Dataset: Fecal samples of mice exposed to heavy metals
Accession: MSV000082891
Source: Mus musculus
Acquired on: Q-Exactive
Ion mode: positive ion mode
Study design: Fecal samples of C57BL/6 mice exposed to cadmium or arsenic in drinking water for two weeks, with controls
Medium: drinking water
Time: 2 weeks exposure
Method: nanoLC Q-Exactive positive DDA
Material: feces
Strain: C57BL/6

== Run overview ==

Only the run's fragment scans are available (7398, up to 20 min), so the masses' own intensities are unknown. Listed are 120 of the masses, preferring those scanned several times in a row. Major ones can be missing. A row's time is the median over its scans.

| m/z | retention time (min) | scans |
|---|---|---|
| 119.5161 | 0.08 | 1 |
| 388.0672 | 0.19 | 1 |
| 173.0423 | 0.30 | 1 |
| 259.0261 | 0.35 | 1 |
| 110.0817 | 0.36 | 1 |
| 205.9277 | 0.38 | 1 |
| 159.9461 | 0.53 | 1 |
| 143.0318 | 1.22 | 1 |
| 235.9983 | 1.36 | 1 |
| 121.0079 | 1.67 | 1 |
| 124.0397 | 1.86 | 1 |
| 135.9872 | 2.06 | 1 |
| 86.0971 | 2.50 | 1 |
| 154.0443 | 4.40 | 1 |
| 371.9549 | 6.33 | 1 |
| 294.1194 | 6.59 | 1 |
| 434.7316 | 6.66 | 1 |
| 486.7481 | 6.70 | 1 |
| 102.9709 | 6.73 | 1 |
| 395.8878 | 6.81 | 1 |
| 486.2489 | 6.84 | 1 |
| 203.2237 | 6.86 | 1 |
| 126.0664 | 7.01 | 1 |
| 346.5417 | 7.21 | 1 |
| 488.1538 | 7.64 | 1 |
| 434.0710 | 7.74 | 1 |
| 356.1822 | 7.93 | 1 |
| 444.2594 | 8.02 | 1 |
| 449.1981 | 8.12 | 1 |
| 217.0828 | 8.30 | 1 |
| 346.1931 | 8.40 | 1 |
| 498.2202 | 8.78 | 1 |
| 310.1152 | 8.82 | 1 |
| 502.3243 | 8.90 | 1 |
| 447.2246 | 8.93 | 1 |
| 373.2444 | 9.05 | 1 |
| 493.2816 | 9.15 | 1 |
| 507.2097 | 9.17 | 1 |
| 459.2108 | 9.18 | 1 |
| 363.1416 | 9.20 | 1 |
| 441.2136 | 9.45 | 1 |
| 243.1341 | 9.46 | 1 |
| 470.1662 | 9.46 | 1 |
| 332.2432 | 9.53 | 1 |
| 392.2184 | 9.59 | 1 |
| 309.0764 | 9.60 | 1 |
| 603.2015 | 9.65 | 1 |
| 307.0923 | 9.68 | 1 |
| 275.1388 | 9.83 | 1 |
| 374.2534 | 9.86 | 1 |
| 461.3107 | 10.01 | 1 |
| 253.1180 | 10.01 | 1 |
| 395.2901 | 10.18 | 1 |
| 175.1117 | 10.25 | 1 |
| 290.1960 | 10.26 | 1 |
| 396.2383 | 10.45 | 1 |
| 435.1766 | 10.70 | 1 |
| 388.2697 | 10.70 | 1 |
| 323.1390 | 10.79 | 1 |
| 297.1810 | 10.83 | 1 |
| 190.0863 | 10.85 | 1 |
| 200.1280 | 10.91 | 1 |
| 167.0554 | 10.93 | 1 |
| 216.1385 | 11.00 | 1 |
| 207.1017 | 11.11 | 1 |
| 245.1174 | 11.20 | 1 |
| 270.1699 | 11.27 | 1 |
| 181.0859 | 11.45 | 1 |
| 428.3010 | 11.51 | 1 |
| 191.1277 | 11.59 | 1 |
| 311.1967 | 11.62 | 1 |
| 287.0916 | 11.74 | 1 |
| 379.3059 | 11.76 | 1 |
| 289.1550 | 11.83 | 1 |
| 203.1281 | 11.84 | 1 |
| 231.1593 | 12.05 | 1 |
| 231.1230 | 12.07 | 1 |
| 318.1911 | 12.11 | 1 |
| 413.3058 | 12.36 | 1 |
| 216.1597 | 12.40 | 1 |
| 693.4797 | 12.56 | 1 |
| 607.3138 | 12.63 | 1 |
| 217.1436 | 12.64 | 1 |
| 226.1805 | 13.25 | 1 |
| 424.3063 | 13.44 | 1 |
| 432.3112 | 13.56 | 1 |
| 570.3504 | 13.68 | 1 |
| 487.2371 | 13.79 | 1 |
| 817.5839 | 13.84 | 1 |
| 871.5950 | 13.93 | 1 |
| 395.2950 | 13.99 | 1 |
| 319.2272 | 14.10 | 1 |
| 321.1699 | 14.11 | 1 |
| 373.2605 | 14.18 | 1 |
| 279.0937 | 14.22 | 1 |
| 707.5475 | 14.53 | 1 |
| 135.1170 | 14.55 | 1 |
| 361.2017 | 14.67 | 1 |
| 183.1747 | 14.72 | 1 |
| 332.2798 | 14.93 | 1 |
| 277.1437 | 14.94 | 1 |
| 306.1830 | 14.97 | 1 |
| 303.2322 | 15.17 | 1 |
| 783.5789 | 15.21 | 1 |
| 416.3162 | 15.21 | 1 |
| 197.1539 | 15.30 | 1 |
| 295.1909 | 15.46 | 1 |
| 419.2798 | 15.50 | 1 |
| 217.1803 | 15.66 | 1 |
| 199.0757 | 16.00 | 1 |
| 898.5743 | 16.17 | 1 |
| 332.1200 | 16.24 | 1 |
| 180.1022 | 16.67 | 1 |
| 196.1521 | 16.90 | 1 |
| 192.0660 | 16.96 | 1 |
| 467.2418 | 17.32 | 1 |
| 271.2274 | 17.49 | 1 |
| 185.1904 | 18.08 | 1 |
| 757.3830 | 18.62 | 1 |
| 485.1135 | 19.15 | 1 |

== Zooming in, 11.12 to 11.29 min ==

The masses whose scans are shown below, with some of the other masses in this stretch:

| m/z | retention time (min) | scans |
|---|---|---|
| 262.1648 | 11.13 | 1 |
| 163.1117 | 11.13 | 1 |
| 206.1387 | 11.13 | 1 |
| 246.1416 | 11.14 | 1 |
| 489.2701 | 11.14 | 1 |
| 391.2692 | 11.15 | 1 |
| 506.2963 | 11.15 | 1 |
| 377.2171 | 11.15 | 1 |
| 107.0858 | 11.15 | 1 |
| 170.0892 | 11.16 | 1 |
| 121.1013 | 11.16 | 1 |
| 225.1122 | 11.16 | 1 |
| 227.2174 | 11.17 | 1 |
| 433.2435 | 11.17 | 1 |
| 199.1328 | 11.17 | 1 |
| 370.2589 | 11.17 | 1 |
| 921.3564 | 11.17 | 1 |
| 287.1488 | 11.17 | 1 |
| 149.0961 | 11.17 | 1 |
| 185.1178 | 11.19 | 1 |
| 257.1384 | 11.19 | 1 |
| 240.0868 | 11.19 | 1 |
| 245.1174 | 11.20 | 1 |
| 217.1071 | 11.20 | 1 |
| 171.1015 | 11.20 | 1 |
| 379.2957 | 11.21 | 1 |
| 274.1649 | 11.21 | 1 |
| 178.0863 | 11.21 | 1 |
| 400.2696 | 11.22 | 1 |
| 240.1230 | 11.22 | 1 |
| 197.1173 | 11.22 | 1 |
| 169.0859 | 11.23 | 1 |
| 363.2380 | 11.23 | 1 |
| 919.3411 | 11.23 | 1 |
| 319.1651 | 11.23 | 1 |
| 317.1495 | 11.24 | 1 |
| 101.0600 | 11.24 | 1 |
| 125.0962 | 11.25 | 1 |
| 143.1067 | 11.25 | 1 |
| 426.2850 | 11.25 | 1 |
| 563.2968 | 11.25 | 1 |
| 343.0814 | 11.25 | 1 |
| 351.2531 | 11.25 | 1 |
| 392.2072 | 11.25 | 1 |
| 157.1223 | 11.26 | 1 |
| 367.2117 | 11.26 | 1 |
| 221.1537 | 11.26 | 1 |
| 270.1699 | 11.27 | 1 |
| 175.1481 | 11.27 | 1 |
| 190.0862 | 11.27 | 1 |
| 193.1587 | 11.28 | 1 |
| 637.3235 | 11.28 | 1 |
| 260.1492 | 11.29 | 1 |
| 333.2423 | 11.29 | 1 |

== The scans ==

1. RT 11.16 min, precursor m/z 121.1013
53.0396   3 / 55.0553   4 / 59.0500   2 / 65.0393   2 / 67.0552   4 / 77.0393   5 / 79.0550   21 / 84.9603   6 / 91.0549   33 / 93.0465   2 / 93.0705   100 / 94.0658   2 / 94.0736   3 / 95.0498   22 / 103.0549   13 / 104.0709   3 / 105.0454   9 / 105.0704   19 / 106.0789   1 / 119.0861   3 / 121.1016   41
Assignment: The ion is C9H13+. Estimated probability 1.00.
Structure candidates for C9H14O [M+H-H2O]+, most likely first: 2-methylocta-3,5,7-trien-2-ol, C=CC=CC=CC(C)(C)O, p=13% | nona-3,5,7-trien-2-ol, CC=CC=CC=CC(C)O, p=9% | 2,6-dimethylhept-5-en-3-yn-2-ol, CC(C)=CC#CC(C)(C)O, p=4% | none of these, p=74%
Assigned peaks: 77.0393 C6H5+ (C3H8 lost) | 79.0550 C6H7+ (C3H6 lost) | 91.0549 C7H7+ (C2H6 lost) | 93.0705 C7H9+ (C2H4 lost) | 105.0704 C8H9+ (CH4 lost) | 121.1016 C9H13+ precursor

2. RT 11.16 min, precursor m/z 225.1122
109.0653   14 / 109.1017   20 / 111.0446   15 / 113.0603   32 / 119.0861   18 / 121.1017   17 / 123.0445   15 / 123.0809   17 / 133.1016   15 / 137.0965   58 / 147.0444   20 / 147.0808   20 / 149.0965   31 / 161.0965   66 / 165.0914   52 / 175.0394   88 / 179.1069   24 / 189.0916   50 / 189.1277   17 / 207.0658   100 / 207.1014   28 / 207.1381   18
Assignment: The ion is C12H17O4+. Estimated probability 1.00.
Assigned peaks: 109.0653 C7H9O+ (C5H8O3 lost) | 109.1017 C8H13+ (C4H4O4 lost) | 111.0446 C6H7O2+ (C6H10O2 lost) | 113.0603 C6H9O2+ (C6H8O2 lost) | 119.0861 C9H11+ (C3H6O4 lost) | 121.1017 C9H13+ (C3H4O4 lost) | 123.0445 C7H7O2+ (C5H10O2 lost) | 123.0809 C8H11O+ (C4H6O3 lost) | 133.1016 C10H13+ (C2H4O4 lost) | 137.0965 C9H13O+ (C3H4O3 lost) | 147.0444 C9H7O2+ | 147.0808 C10H11O+ (C2H6O3 lost) | 149.0965 C10H13O+ (C2H4O3 lost) | 161.0965 C11H13O+ (CH2O2 + H2O lost) | 165.0914 C10H13O2+ (C2H4O2 lost) | 179.1069 C11H15O2+ (CH2O2 lost) | 189.0916 C12H13O2+ (2 H2O lost) | 207.1014 C12H15O3+ (H2O lost)

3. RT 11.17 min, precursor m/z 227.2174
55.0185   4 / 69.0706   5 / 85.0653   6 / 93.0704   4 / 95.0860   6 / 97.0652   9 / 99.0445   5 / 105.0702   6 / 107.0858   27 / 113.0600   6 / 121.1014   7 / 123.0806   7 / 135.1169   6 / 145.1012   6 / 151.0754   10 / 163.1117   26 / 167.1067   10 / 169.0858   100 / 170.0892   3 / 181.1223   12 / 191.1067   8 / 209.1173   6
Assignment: No formula scored well. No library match.

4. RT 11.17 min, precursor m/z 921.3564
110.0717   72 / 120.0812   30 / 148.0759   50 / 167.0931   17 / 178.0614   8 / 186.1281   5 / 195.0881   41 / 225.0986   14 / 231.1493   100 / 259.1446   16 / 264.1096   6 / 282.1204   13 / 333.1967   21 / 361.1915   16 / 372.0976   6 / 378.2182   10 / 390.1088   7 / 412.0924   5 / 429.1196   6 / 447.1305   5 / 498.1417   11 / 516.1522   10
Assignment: C42H53N10O12S+; most likely C42H52N10O12S as [M+H]+. No structure assigned. Estimated probability 0.73. Class: Carboxylic acids and derivatives.
Assigned peaks: 110.0717 C5H8N3+ | 120.0812 C8H10N+ | 148.0759 C9H10NO+ | 178.0614 C8H8N3O2+ | 186.1281 C13H16N+ | 231.1493 C14H19N2O+ | 259.1446 C15H19N2O2+

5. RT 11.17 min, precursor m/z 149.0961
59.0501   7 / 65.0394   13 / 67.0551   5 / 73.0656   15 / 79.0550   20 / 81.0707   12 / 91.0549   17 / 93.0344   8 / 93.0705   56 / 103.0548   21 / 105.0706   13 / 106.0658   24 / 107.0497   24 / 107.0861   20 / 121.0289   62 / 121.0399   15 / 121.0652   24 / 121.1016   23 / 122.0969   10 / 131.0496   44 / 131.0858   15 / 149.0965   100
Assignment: The ion is C10H13O+. Possibly formed in the source. Estimated probability 1.00.
Assigned peaks: 59.0501 C3H7O+ (C7H6 lost) | 65.0394 C5H5+ (C5H8O lost) | 67.0551 C5H7+ (C5H6O lost) | 73.0656 C4H9O+ (C6H4 lost) | 79.0550 C6H7+ (C4H6O lost) | 81.0707 C6H9+ (C4H4O lost) | 91.0549 C7H7+ (C3H6O lost) | 93.0344 C6H5O+ (C4H8 lost) | 93.0705 C7H9+ (C3H4O lost) | 103.0548 C8H7+ (C2H6O lost) | 105.0706 C8H9+ (C2H4O lost) | 107.0497 C7H7O+ (C3H6 lost) | 107.0861 C8H11+ (C2H2O lost) | 121.0652 C8H9O+ (C2H4 lost) | 121.1016 C9H13+ (CO lost) | 131.0858 C10H11+ (H2O lost) | 149.0965 C10H13O+ precursor

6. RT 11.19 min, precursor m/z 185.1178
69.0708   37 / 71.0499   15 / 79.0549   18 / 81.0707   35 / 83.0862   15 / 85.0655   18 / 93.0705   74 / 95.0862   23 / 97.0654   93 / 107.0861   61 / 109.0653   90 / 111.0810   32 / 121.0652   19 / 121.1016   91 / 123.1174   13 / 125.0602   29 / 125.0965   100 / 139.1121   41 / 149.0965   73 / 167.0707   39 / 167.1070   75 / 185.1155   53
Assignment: Level 3: related to the [M+H-H2O]+ ion of 3-hydroxy-4-decenoic acid, CCCCCC=CC(O)CC(=O)O, with +O (+15.9949 Da). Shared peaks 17, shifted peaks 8. Ion formula C10H17O3+. The link is tentative.
Assigned peaks: 69.0708 C5H9+ (C5H8O3 lost) | 71.0499 C4H7O+ (C6H10O2 lost) | 79.0549 C6H7+ (C4H10O3 lost) | 81.0707 C6H9+ (C4H8O3 lost) | 83.0862 C6H11+ (C4H6O3 lost) | 85.0655 C5H9O+ (C5H8O2 lost) | 93.0705 C7H9+ (C3H8O3 lost) | 95.0862 C7H11+ (C3H6O3 lost) | 97.0654 C6H9O+ (C4H8O2 lost) | 107.0861 C8H11+ (C2H6O3 lost) | 109.0653 C7H9O+ (C3H8O2 lost) | 111.0810 C7H11O+ (C3H6O2 lost) | 121.0652 C8H9O+ | 123.1174 C9H15+ (CH2O3 lost) | 125.0602 C7H9O2+ (C3H8O lost) | 125.0965 C8H13O+ (C2H4O2 lost) | 139.1121 C9H15O+ (CH2O2 lost) | 149.0965 C10H13O+ (2 H2O lost) | 167.1070 C10H15O2+ (H2O lost)

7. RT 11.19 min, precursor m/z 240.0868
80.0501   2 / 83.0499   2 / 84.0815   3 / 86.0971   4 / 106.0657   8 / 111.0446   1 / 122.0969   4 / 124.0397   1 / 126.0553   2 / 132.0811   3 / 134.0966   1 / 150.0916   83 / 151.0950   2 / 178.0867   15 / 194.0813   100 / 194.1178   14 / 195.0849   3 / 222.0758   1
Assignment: C11H14NO5+; most likely C11H13NO5 as [M+H]+. No structure assigned. Estimated probability 0.86.
Assigned peaks: 106.0657 C7H8N+ (C4H6O5 lost) | 150.0916 C9H12NO+ (C2H2O4 lost) | 178.0867 C10H12NO2+ (CH2O3 lost) | 194.0813 C10H12NO3+ (CH2O2 lost)

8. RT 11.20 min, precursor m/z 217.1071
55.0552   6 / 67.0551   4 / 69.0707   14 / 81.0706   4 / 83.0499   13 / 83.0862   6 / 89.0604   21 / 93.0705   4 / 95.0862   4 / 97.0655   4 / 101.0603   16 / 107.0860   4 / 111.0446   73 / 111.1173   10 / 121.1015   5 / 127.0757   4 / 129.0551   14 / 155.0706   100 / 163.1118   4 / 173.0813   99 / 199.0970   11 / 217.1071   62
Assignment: Tentatively Lactone G (AA-DEG), O=C1CCCCC(=O)OCCOCCO1 (C10H16O5, [M+H]+). Estimated probability 0.60.
Structure candidates for C10H16O5 [M+H]+, most likely first: Lactone G (AA-DEG), O=C1CCCCC(=O)OCCOCCO1, p=60% | none of these, p=40%
Assigned peaks: 55.0552 C4H7+ (C6H10O5 lost) | 69.0707 C5H9+ (C5H8O5 lost) | 83.0499 C5H7O+ (C5H10O4 lost) | 83.0862 C6H11+ (C4H6O5 lost) | 89.0604 C4H9O2+ (C6H8O3 lost) | 95.0862 C7H11+ (C3H6O5 lost) | 101.0603 C5H9O2+ (C5H8O3 lost) | 111.0446 C6H7O2+ (C4H10O3 lost) | 111.1173 C8H15+ (C2H2O5 lost) | 121.1015 C9H13+ (CH4O5 lost) | 129.0551 C6H9O3+ (C4H8O2 lost) | 155.0706 C8H11O3+ (C2H6O2 lost) | 173.0813 C8H13O4+ (C2H4O lost) | 199.0970 C10H15O4+ (H2O lost) | 217.1071 C10H17O5+ precursor

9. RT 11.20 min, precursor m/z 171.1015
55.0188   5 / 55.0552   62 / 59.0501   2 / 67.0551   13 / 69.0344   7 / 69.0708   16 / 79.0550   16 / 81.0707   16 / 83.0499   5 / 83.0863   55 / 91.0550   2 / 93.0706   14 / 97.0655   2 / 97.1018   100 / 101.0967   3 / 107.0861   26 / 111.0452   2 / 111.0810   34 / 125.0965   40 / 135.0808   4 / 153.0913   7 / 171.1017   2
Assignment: The ion is C9H15O3+. Estimated probability 1.00. Class: Lactones.
Assigned peaks: 55.0188 C3H3O+ (C6H12O2 lost) | 55.0552 C4H7+ (C5H8O3 lost) | 67.0551 C5H7+ (C4H8O3 lost) | 69.0344 C4H5O+ (C5H10O2 lost) | 69.0708 C5H9+ (C4H6O3 lost) | 79.0550 C6H7+ (C3H8O3 lost) | 81.0707 C6H9+ (C3H6O3 lost) | 83.0499 C5H7O+ (C4H8O2 lost) | 83.0863 C6H11+ (C3H4O3 lost) | 93.0706 C7H9+ (C2H6O3 lost) | 97.1018 C7H13+ (C2H2O3 lost) | 107.0861 C8H11+ (CH2O2 + H2O lost) | 111.0810 C7H11O+ (C2H4O2 lost) | 125.0965 C8H13O+ (CH2O2 lost) | 153.0913 C9H13O2+ (H2O lost) | 171.1017 C9H15O3+ precursor

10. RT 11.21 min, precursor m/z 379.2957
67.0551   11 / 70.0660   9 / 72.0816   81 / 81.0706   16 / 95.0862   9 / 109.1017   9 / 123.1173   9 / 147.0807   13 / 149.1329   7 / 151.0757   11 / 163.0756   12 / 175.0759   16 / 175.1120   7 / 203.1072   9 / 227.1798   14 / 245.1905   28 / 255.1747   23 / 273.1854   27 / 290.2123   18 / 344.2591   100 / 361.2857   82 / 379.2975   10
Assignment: C22H39N2O3+; most likely C22H38N2O3 as [M+H]+. No structure assigned. Estimated probability 0.87.
Assigned peaks: 67.0551 C5H7+ | 70.0660 C4H8N+ | 72.0816 C4H10N+ | 81.0706 C6H9+ | 95.0862 C7H11+ | 109.1017 C8H13+ | 123.1173 C9H15+ | 147.0807 C10H11O+ | 149.1329 C11H17+ | 151.0757 C9H11O2+ | 163.0756 C10H11O2+ | 175.0759 C11H11O2+ | 175.1120 C12H15O+ | 203.1072 C13H15O2+ | 245.1905 C17H25O+ (C5H14N2O2 lost) | 290.2123 C18H28NO2+ (C4H11NO lost) | 344.2591 C22H34NO2+ (H2O + NH3 lost) | 361.2857 C22H37N2O2+ (H2O lost) | 379.2975 C22H39N2O3+ precursor

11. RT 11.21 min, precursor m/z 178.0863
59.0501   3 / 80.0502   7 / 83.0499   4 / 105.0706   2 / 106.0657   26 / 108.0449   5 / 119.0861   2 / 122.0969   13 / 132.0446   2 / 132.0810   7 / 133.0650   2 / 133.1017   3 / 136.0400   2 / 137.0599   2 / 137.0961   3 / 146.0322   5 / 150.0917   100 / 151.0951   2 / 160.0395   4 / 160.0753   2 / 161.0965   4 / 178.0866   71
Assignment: The ion is C10H12NO2+. Estimated probability 1.00.
Assigned peaks: 80.0502 C5H6N+ (C5H6O2 lost) | 106.0657 C7H8N+ (C3H4O2 lost) | 108.0449 C6H6NO+ (C4H6O lost) | 122.0969 C8H12N+ (C2O2 lost) | 132.0810 C9H10N+ (CH2O2 lost) | 150.0917 C9H12NO+ (CO lost) | 178.0866 C10H12NO2+ precursor

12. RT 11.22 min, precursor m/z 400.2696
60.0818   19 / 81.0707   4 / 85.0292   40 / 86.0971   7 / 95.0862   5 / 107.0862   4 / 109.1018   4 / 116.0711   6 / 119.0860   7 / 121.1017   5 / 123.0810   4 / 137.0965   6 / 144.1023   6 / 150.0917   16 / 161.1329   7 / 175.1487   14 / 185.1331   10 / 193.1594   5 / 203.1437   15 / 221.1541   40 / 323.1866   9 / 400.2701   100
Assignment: Fragments are those of a acylcarnitine. Mass fits CAR 14:2;O2, C21H37NO6, as [M+H]+.
Assigned peaks: 60.0818 C3H10N+ | 81.0707 C6H9+ | 85.0292 C4H5O2+ | 86.0971 C5H12N+ | 95.0862 C7H11+ | 107.0862 C8H11+ | 109.1018 C8H13+ | 116.0711 C5H10NO2+ | 119.0860 C9H11+ | 121.1017 C9H13+ | 123.0810 C8H11O+ | 137.0965 C9H13O+ | 144.1023 C7H14NO2+ | 150.0917 C9H12NO+ | 161.1329 C12H17+ | 175.1487 C13H19+ | 185.1331 C14H17+ | 193.1594 C13H21O+ | 203.1437 C14H19O+ | 221.1541 C14H21O2+ (C7H17NO4 lost) | 323.1866 C18H27O5+ | 400.2701 C21H38NO6+ precursor

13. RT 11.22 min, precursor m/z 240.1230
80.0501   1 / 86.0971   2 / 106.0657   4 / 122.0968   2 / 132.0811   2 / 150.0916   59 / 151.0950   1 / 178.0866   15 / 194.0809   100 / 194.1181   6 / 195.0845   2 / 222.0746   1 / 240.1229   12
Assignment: C12H18NO4+; most likely C12H17NO4 as [M+H]+. No structure assigned.

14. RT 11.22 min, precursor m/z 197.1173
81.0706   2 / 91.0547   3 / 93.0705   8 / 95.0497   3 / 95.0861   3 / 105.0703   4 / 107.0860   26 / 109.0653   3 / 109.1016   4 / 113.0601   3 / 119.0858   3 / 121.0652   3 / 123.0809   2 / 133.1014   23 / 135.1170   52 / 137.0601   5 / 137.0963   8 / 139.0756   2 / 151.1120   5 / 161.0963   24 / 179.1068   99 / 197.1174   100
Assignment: Level 2: Loliolide | C11H16O3 | [M+H]+ | CC1(C)CC(O)CC2(C)OC(=O)C=C12. Class: Organoheterocyclic compounds > Benzofurans.
Assigned peaks: 81.0706 C6H9+ (C5H8O3 lost) | 91.0547 C7H7+ (C4H10O3 lost) | 93.0705 C7H9+ (C4H8O3 lost) | 95.0497 C6H7O+ (C5H10O2 lost) | 95.0861 C7H11+ (C4H6O3 lost) | 105.0703 C8H9+ (C3H8O3 lost) | 107.0860 C8H11+ (C3H6O3 lost) | 109.0653 C7H9O+ (C4H8O2 lost) | 109.1016 C8H13+ (C3H4O3 lost) | 113.0601 C6H9O2+ (C5H8O lost) | 119.0858 C9H11+ (C2H6O3 lost) | 121.0652 C8H9O+ (C3H8O2 lost) | 123.0809 C8H11O+ (C3H6O2 lost) | 133.1014 C10H13+ (CH2O2 + H2O lost) | 135.1170 C10H15+ (CH2O3 lost) | 137.0601 C8H9O2+ (C3H8O lost) | 137.0963 C9H13O+ (C2H4O2 lost) | 151.1120 C10H15O+ (CH2O2 lost) | 161.0963 C11H13O+ (2 H2O lost) | 179.1068 C11H15O2+ (H2O lost) | 197.1174 C11H17O3+ precursor

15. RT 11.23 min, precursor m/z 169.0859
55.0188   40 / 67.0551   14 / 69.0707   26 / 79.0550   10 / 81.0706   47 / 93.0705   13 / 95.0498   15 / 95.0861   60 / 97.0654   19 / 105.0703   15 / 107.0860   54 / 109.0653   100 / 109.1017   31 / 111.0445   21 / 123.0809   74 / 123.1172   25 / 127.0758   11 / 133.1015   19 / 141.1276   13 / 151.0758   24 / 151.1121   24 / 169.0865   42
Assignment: The ion is C9H13O3+. Estimated probability 0.99.
Assigned peaks: 55.0188 C3H3O+ (C6H10O2 lost) | 67.0551 C5H7+ (C4H6O3 lost) | 69.0707 C5H9+ (C4H4O3 lost) | 79.0550 C6H7+ (C3H6O3 lost) | 81.0706 C6H9+ (C3H4O3 lost) | 93.0705 C7H9+ (C2H4O3 lost) | 95.0498 C6H7O+ (C3H6O2 lost) | 95.0861 C7H11+ (C2H2O3 lost) | 97.0654 C6H9O+ (C3H4O2 lost) | 105.0703 C8H9+ (CH2O2 + H2O lost) | 107.0860 C8H11+ (CH2O3 lost) | 109.0653 C7H9O+ (C2H4O2 lost) | 111.0445 C6H7O2+ (C3H6O lost) | 123.0809 C8H11O+ (CH2O2 lost) | 127.0758 C7H11O2+ (C2H2O lost) | 151.0758 C9H11O2+ (H2O lost) | 169.0865 C9H13O3+ precursor

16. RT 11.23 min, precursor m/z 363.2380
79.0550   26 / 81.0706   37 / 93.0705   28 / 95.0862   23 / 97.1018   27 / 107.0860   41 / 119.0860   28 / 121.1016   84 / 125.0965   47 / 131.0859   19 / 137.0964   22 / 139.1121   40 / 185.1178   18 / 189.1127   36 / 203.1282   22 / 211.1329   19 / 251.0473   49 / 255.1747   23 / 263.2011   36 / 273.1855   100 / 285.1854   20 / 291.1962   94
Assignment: C18H35O7+; most likely C18H34O7 as [M+H]+. No structure assigned. Estimated probability 0.98.
Assigned peaks: 79.0550 C6H7+ | 81.0706 C6H9+ | 93.0705 C7H9+ | 95.0862 C7H11+ | 97.1018 C7H13+ | 107.0860 C8H11+ | 119.0860 C9H11+ | 121.1016 C9H13+ | 125.0965 C8H13O+ | 131.0859 C10H11+ | 137.0964 C9H13O+ | 139.1121 C9H15O+ | 185.1178 C10H17O3+ (C8H18O4 lost) | 189.1127 C9H17O4+ (C9H18O3 lost) | 203.1282 C10H19O4+ (C8H16O3 lost) | 263.2011 C17H27O2+ | 273.1855 C18H25O2+ | 291.1962 C18H27O3+

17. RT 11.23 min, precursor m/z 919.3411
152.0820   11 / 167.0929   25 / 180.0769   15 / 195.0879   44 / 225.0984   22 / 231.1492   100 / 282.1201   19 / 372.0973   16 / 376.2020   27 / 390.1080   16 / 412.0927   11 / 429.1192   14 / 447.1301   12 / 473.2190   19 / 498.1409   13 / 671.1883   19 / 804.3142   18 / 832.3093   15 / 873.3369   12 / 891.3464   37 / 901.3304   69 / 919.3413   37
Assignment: Neutral losses: H2O to 901.3304, CO to 891.3464, CH2O2 to 873.3369. Fragments with one fitting formula: 152.0820 C7H10N3O+. No formula scored well. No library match.

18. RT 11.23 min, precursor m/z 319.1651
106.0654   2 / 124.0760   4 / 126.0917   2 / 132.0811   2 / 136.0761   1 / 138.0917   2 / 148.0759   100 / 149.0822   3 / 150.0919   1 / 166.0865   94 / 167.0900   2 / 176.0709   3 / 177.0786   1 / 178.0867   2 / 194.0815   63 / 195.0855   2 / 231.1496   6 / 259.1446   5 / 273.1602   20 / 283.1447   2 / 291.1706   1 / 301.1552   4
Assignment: The ion is C17H23N2O4+. Estimated probability 0.99.
Assigned peaks: 148.0759 C9H10NO+ (C8H13NO3 lost) | 166.0865 C9H12NO2+ (C8H11NO2 lost) | 194.0815 C10H12NO3+ (C7H11NO lost) | 231.1496 C14H19N2O+ (C3H4O3 lost) | 259.1446 C15H19N2O2+ (C2H4O2 lost) | 273.1602 C16H21N2O2+ (CH2O2 lost) | 301.1552 C17H21N2O3+ (H2O lost)

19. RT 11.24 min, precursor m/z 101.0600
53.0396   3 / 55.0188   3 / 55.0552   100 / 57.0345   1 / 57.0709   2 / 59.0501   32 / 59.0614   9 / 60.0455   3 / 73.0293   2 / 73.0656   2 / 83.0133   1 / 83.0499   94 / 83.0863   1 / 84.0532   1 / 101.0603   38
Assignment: The ion is C5H9O2+. Estimated probability 1.00. Class: Lactones.
Assigned peaks: 55.0552 C4H7+ (CH2O2 lost) | 59.0501 C3H7O+ (C2H2O lost) | 83.0499 C5H7O+ (H2O lost) | 101.0603 C5H9O2+ precursor

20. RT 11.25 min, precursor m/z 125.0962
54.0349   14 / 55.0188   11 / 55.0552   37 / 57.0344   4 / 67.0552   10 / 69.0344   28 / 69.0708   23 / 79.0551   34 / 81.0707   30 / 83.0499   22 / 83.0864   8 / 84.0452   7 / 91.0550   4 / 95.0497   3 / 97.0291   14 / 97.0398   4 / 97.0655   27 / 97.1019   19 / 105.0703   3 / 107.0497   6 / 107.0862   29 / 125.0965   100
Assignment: The ion is C8H13O+. Estimated probability 0.99.
Assigned peaks: 55.0188 C3H3O+ (C5H10 lost) | 55.0552 C4H7+ (C4H6O lost) | 57.0344 C3H5O+ (C5H8 lost) | 67.0552 C5H7+ (C3H6O lost) | 69.0344 C4H5O+ (C4H8 lost) | 69.0708 C5H9+ (C3H4O lost) | 79.0551 C6H7+ (C2H6O lost) | 81.0707 C6H9+ (C2H4O lost) | 83.0499 C5H7O+ (C3H6 lost) | 83.0864 C6H11+ (C2H2O lost) | 91.0550 C7H7+ | 95.0497 C6H7O+ (C2H6 lost) | 97.0655 C6H9O+ (C2H4 lost) | 97.1019 C7H13+ (CO lost) | 107.0862 C8H11+ (H2O lost) | 125.0965 C8H13O+ precursor

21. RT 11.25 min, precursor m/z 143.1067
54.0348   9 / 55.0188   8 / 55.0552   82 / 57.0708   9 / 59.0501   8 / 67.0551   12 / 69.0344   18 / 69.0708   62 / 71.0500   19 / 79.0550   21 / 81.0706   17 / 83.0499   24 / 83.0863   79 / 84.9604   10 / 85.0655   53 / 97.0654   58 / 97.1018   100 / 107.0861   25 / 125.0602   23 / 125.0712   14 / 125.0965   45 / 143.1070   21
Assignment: C8H15O2+; most likely C8H14O2 as [M+H]+. No structure assigned. Estimated probability 0.83.
Assigned peaks: 55.0188 C3H3O+ (C5H12O lost) | 55.0552 C4H7+ (C4H8O2 lost) | 57.0708 C4H9+ (C4H6O2 lost) | 59.0501 C3H7O+ (C5H8O lost) | 67.0551 C5H7+ (C3H8O2 lost) | 69.0344 C4H5O+ (C4H10O lost) | 69.0708 C5H9+ (C3H6O2 lost) | 71.0500 C4H7O+ (C4H8O lost) | 79.0550 C6H7+ | 81.0706 C6H9+ (C2H6O2 lost) | 83.0499 C5H7O+ (C3H8O lost) | 83.0863 C6H11+ (C2H4O2 lost) | 85.0655 C5H9O+ (C3H6O lost) | 97.0654 C6H9O+ (C2H6O lost) | 97.1018 C7H13+ (CH2O2 lost) | 107.0861 C8H11+ (2 H2O lost) | 125.0965 C8H13O+ (H2O lost) | 143.1070 C8H15O2+ precursor

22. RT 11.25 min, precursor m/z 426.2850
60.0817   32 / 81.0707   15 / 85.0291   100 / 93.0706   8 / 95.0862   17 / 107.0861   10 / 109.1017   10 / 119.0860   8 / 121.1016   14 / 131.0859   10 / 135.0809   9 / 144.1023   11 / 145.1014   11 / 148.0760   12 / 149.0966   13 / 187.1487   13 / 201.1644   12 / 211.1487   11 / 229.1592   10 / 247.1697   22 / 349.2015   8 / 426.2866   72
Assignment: CAR 16:3;O2, C23H39NO6, [M+H]+; acylcarnitine by its class-specific fragments.
Assigned peaks: 60.0817 C3H10N+ | 81.0707 C6H9+ | 85.0291 C4H5O2+ | 93.0706 C7H9+ | 95.0862 C7H11+ | 107.0861 C8H11+ | 109.1017 C8H13+ | 119.0860 C9H11+ | 121.1016 C9H13+ | 131.0859 C10H11+ | 135.0809 C9H11O+ | 144.1023 C7H14NO2+ | 145.1014 C11H13+ | 148.0760 C9H10NO+ | 149.0966 C10H13O+ | 187.1487 C14H19+ | 201.1644 C15H21+ | 211.1487 C16H19+ | 229.1592 C16H21O+ | 247.1697 C16H23O2+ (C7H17NO4 lost) | 349.2015 C20H29O5+ | 426.2866 C23H40NO6+ precursor

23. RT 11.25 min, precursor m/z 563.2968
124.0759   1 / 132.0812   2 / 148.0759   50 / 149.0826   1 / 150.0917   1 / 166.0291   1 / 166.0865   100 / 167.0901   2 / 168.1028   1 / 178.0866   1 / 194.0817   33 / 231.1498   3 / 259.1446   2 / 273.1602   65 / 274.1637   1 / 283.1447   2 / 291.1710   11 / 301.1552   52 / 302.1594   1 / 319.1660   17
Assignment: Tentative formulas, best first: C29H43N2O9+ 0.34. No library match.

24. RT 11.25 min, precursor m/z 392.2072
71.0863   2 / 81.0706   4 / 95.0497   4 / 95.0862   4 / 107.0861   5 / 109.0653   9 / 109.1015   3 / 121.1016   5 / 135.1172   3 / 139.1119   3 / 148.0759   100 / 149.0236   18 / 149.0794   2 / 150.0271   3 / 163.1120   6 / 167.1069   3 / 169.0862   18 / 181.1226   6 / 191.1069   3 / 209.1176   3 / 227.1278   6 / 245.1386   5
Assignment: Ion formula probably C21H30NO6+. Estimated probability 0.59.
Assigned peaks: 107.0861 C8H11+ | 109.0653 C7H9O+ | 121.1016 C9H13+ | 148.0759 C9H10NO+ | 149.0236 C8H5O3+ | 163.1120 C11H15O+ | 169.0862 C9H13O3+ | 181.1226 C11H17O2+ | 227.1278 C12H19O4+ (C9H11NO2 lost) | 245.1386 C12H21O5+ (C9H9NO lost)

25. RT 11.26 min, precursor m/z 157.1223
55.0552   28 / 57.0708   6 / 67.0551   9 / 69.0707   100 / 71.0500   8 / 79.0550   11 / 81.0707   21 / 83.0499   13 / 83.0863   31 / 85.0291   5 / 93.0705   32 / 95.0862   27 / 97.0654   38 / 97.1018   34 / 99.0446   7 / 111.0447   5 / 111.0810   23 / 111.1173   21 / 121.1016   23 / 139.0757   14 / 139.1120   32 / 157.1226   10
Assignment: C9H17O2+; most likely C9H16O2 as [M+H]+. No structure assigned. Estimated probability 0.95. Class: Lactones.
Structure candidates for C9H16O2 [M+H]+, most likely first: Hept-trans-2-en-1-yl acetate, CCCCC=CCOC(C)=O, p=4% | hex-2-en-1-yl propanoate, CCCC=CCOC(=O)CC, p=4% | Delta-nonalactone, CCCCC1CCCC(=O)O1, p=4% | Allyl hexanoate, C=CCOC(=O)CCCCC, p=3% | none of these, p=85%
Assigned peaks: 55.0552 C4H7+ (C5H10O2 lost) | 57.0708 C4H9+ (C5H8O2 lost) | 67.0551 C5H7+ (C4H10O2 lost) | 69.0707 C5H9+ (C4H8O2 lost) | 71.0500 C4H7O+ (C5H10O lost) | 79.0550 C6H7+ | 81.0707 C6H9+ (C3H8O2 lost) | 83.0499 C5H7O+ (C4H10O lost) | 83.0863 C6H11+ (C3H6O2 lost) | 85.0291 C4H5O2+ (C5H12 lost) | 93.0705 C7H9+ | 95.0862 C7H11+ (C2H6O2 lost) | 97.0654 C6H9O+ (C3H8O lost) | 97.1018 C7H13+ (C2H4O2 lost) | 99.0446 C5H7O2+ (C4H10 lost) | 111.0810 C7H11O+ (C2H6O lost) | 111.1173 C8H15+ (CH2O2 lost) | 121.1016 C9H13+ (2 H2O lost) | 139.1120 C9H15O+ (H2O lost) | 157.1226 C9H17O2+ precursor

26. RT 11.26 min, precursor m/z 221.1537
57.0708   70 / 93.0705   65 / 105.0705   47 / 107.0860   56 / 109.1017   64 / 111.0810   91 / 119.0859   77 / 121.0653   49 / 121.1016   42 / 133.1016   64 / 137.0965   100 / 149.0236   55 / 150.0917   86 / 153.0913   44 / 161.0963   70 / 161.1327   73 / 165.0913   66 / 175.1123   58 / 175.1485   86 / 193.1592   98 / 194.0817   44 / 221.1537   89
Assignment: The ion is C14H21O2+. Estimated probability 1.00.
Assigned peaks: 57.0708 C4H9+ (C10H12O2 lost) | 93.0705 C7H9+ (C7H12O2 lost) | 105.0705 C8H9+ (C6H12O2 lost) | 107.0860 C8H11+ (C6H10O2 lost) | 109.1017 C8H13+ (C6H8O2 lost) | 111.0810 C7H11O+ (C7H10O lost) | 119.0859 C9H11+ (C5H10O2 lost) | 121.0653 C8H9O+ (C6H12O lost) | 121.1016 C9H13+ (C5H8O2 lost) | 133.1016 C10H13+ (C4H8O2 lost) | 137.0965 C9H13O+ (C5H8O lost) | 153.0913 C9H13O2+ (C5H8 lost) | 161.0963 C11H13O+ (C3H8O lost) | 161.1327 C12H17+ (C2H4O2 lost) | 165.0913 C10H13O2+ (C4H8 lost) | 175.1123 C12H15O+ (C2H6O lost) | 175.1485 C13H19+ (CH2O2 lost) | 193.1592 C13H21O+ (CO lost) | 221.1537 C14H21O2+ precursor

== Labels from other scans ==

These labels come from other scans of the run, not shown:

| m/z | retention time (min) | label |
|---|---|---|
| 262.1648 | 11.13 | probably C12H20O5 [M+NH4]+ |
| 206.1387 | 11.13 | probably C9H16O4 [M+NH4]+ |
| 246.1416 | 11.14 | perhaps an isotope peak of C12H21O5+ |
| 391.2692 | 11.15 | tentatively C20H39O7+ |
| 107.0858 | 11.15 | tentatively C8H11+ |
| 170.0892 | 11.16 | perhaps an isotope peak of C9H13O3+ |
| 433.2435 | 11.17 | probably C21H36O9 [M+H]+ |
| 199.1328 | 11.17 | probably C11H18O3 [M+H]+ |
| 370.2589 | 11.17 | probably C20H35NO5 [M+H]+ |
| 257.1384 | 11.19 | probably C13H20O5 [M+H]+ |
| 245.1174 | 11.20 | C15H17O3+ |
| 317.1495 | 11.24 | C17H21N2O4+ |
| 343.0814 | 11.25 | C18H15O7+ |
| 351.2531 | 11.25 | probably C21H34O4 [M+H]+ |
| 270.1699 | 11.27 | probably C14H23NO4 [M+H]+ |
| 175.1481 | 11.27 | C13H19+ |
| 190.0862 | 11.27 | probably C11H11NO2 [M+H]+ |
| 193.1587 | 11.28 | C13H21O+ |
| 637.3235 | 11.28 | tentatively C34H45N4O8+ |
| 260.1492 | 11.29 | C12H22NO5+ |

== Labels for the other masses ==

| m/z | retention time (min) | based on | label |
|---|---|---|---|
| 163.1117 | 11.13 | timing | probably [M+H-2H2O]+ of the molecule that gives 199.1328 (C11H18O3) |
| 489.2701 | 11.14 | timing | probably [2M+H]+ of the molecule that gives 262.1648 (C12H20O5) |
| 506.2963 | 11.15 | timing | probably [2M+NH4]+ of the molecule that gives 262.1648 (C12H20O5) |
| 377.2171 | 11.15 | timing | probably [2M+H]+ of the molecule that gives 206.1387 (C9H16O4) |
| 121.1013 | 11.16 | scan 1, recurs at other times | C9H13+ (perhaps background, or a peak's tail) |
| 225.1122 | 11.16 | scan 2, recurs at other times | C12H17O4+ (perhaps background, or a peak's tail) |
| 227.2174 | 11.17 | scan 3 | unknown |
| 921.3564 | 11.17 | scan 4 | probably C42H52N10O12S [M+H]+ |
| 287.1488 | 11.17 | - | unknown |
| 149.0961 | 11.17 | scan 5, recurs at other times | C10H13O+ (perhaps background, or a peak's tail) |
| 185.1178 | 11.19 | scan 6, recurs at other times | C10H17O3+ (perhaps background, or a peak's tail) |
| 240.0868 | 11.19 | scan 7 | probably C11H13NO5 [M+H]+ |
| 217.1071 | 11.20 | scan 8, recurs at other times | tentatively Lactone G (AA-DEG), C10H16O5 [M+H]+, usually a lab contaminant (perhaps background, or a peak's tail) |
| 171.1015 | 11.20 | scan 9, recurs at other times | C9H15O3+ (perhaps background, or a peak's tail) |
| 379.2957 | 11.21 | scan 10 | probably C22H38N2O3 [M+H]+ |
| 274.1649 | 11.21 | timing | probably [M+NH4]+ of the molecule that gives 257.1384 (C13H20O5) |
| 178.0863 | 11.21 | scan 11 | C10H12NO2+ |
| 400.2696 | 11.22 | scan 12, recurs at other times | CAR 14:2;O2, C21H37NO6 [M+H]+ (perhaps background, or a peak's tail) |
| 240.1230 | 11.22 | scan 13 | probably C12H17NO4 [M+H]+ |
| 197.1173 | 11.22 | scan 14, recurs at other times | putatively Loliolide, C11H16O3 [M+H]+ (perhaps background, or a peak's tail) |
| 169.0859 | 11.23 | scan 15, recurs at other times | C9H13O3+ (perhaps background, or a peak's tail) |
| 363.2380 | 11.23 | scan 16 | probably C18H34O7 [M+H]+ |
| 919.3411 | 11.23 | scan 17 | unknown |
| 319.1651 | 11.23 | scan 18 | C17H23N2O4+ |
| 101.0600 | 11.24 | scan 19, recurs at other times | C5H9O2+ (perhaps background, or a peak's tail) |
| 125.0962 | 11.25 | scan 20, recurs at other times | C8H13O+ (perhaps background, or a peak's tail) |
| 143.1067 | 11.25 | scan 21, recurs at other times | probably C8H14O2 [M+H]+ (perhaps background, or a peak's tail) |
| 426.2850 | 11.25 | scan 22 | CAR 16:3;O2, C23H39NO6 [M+H]+ |
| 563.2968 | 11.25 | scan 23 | unknown |
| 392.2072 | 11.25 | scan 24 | tentatively C21H30NO6+ |
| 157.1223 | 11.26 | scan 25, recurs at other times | probably C9H16O2 [M+H]+ (perhaps background, or a peak's tail) |
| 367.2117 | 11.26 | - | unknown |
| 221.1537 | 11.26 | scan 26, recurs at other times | C14H21O2+ (perhaps background, or a peak's tail) |
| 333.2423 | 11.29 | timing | probably [M+H-H2O]+ of the molecule that gives 351.2531 (C21H34O4) |

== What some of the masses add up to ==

- At 11.13 min, 3 masses probably come from one molecule, C12H20O5: 262.1648 [M+NH4]+, 489.2701 [2M+H]+ and 506.2963 [2M+NH4]+.
- At 11.13 min, 2 masses probably come from one molecule, C9H16O4: 206.1387 [M+NH4]+ and 377.2171 [2M+H]+.
- At 11.17 min, 2 masses probably come from one molecule, C11H18O3: 199.1328 [M+H]+ and 163.1117 [M+H-2H2O]+.
- At 11.19 min, 2 masses probably come from one molecule, C13H20O5: 257.1384 [M+H]+ and 274.1649 [M+NH4]+.
- At 11.25 min, 2 masses probably come from one molecule, C21H34O4: 351.2531 [M+H]+ and 333.2423 [M+H-H2O]+.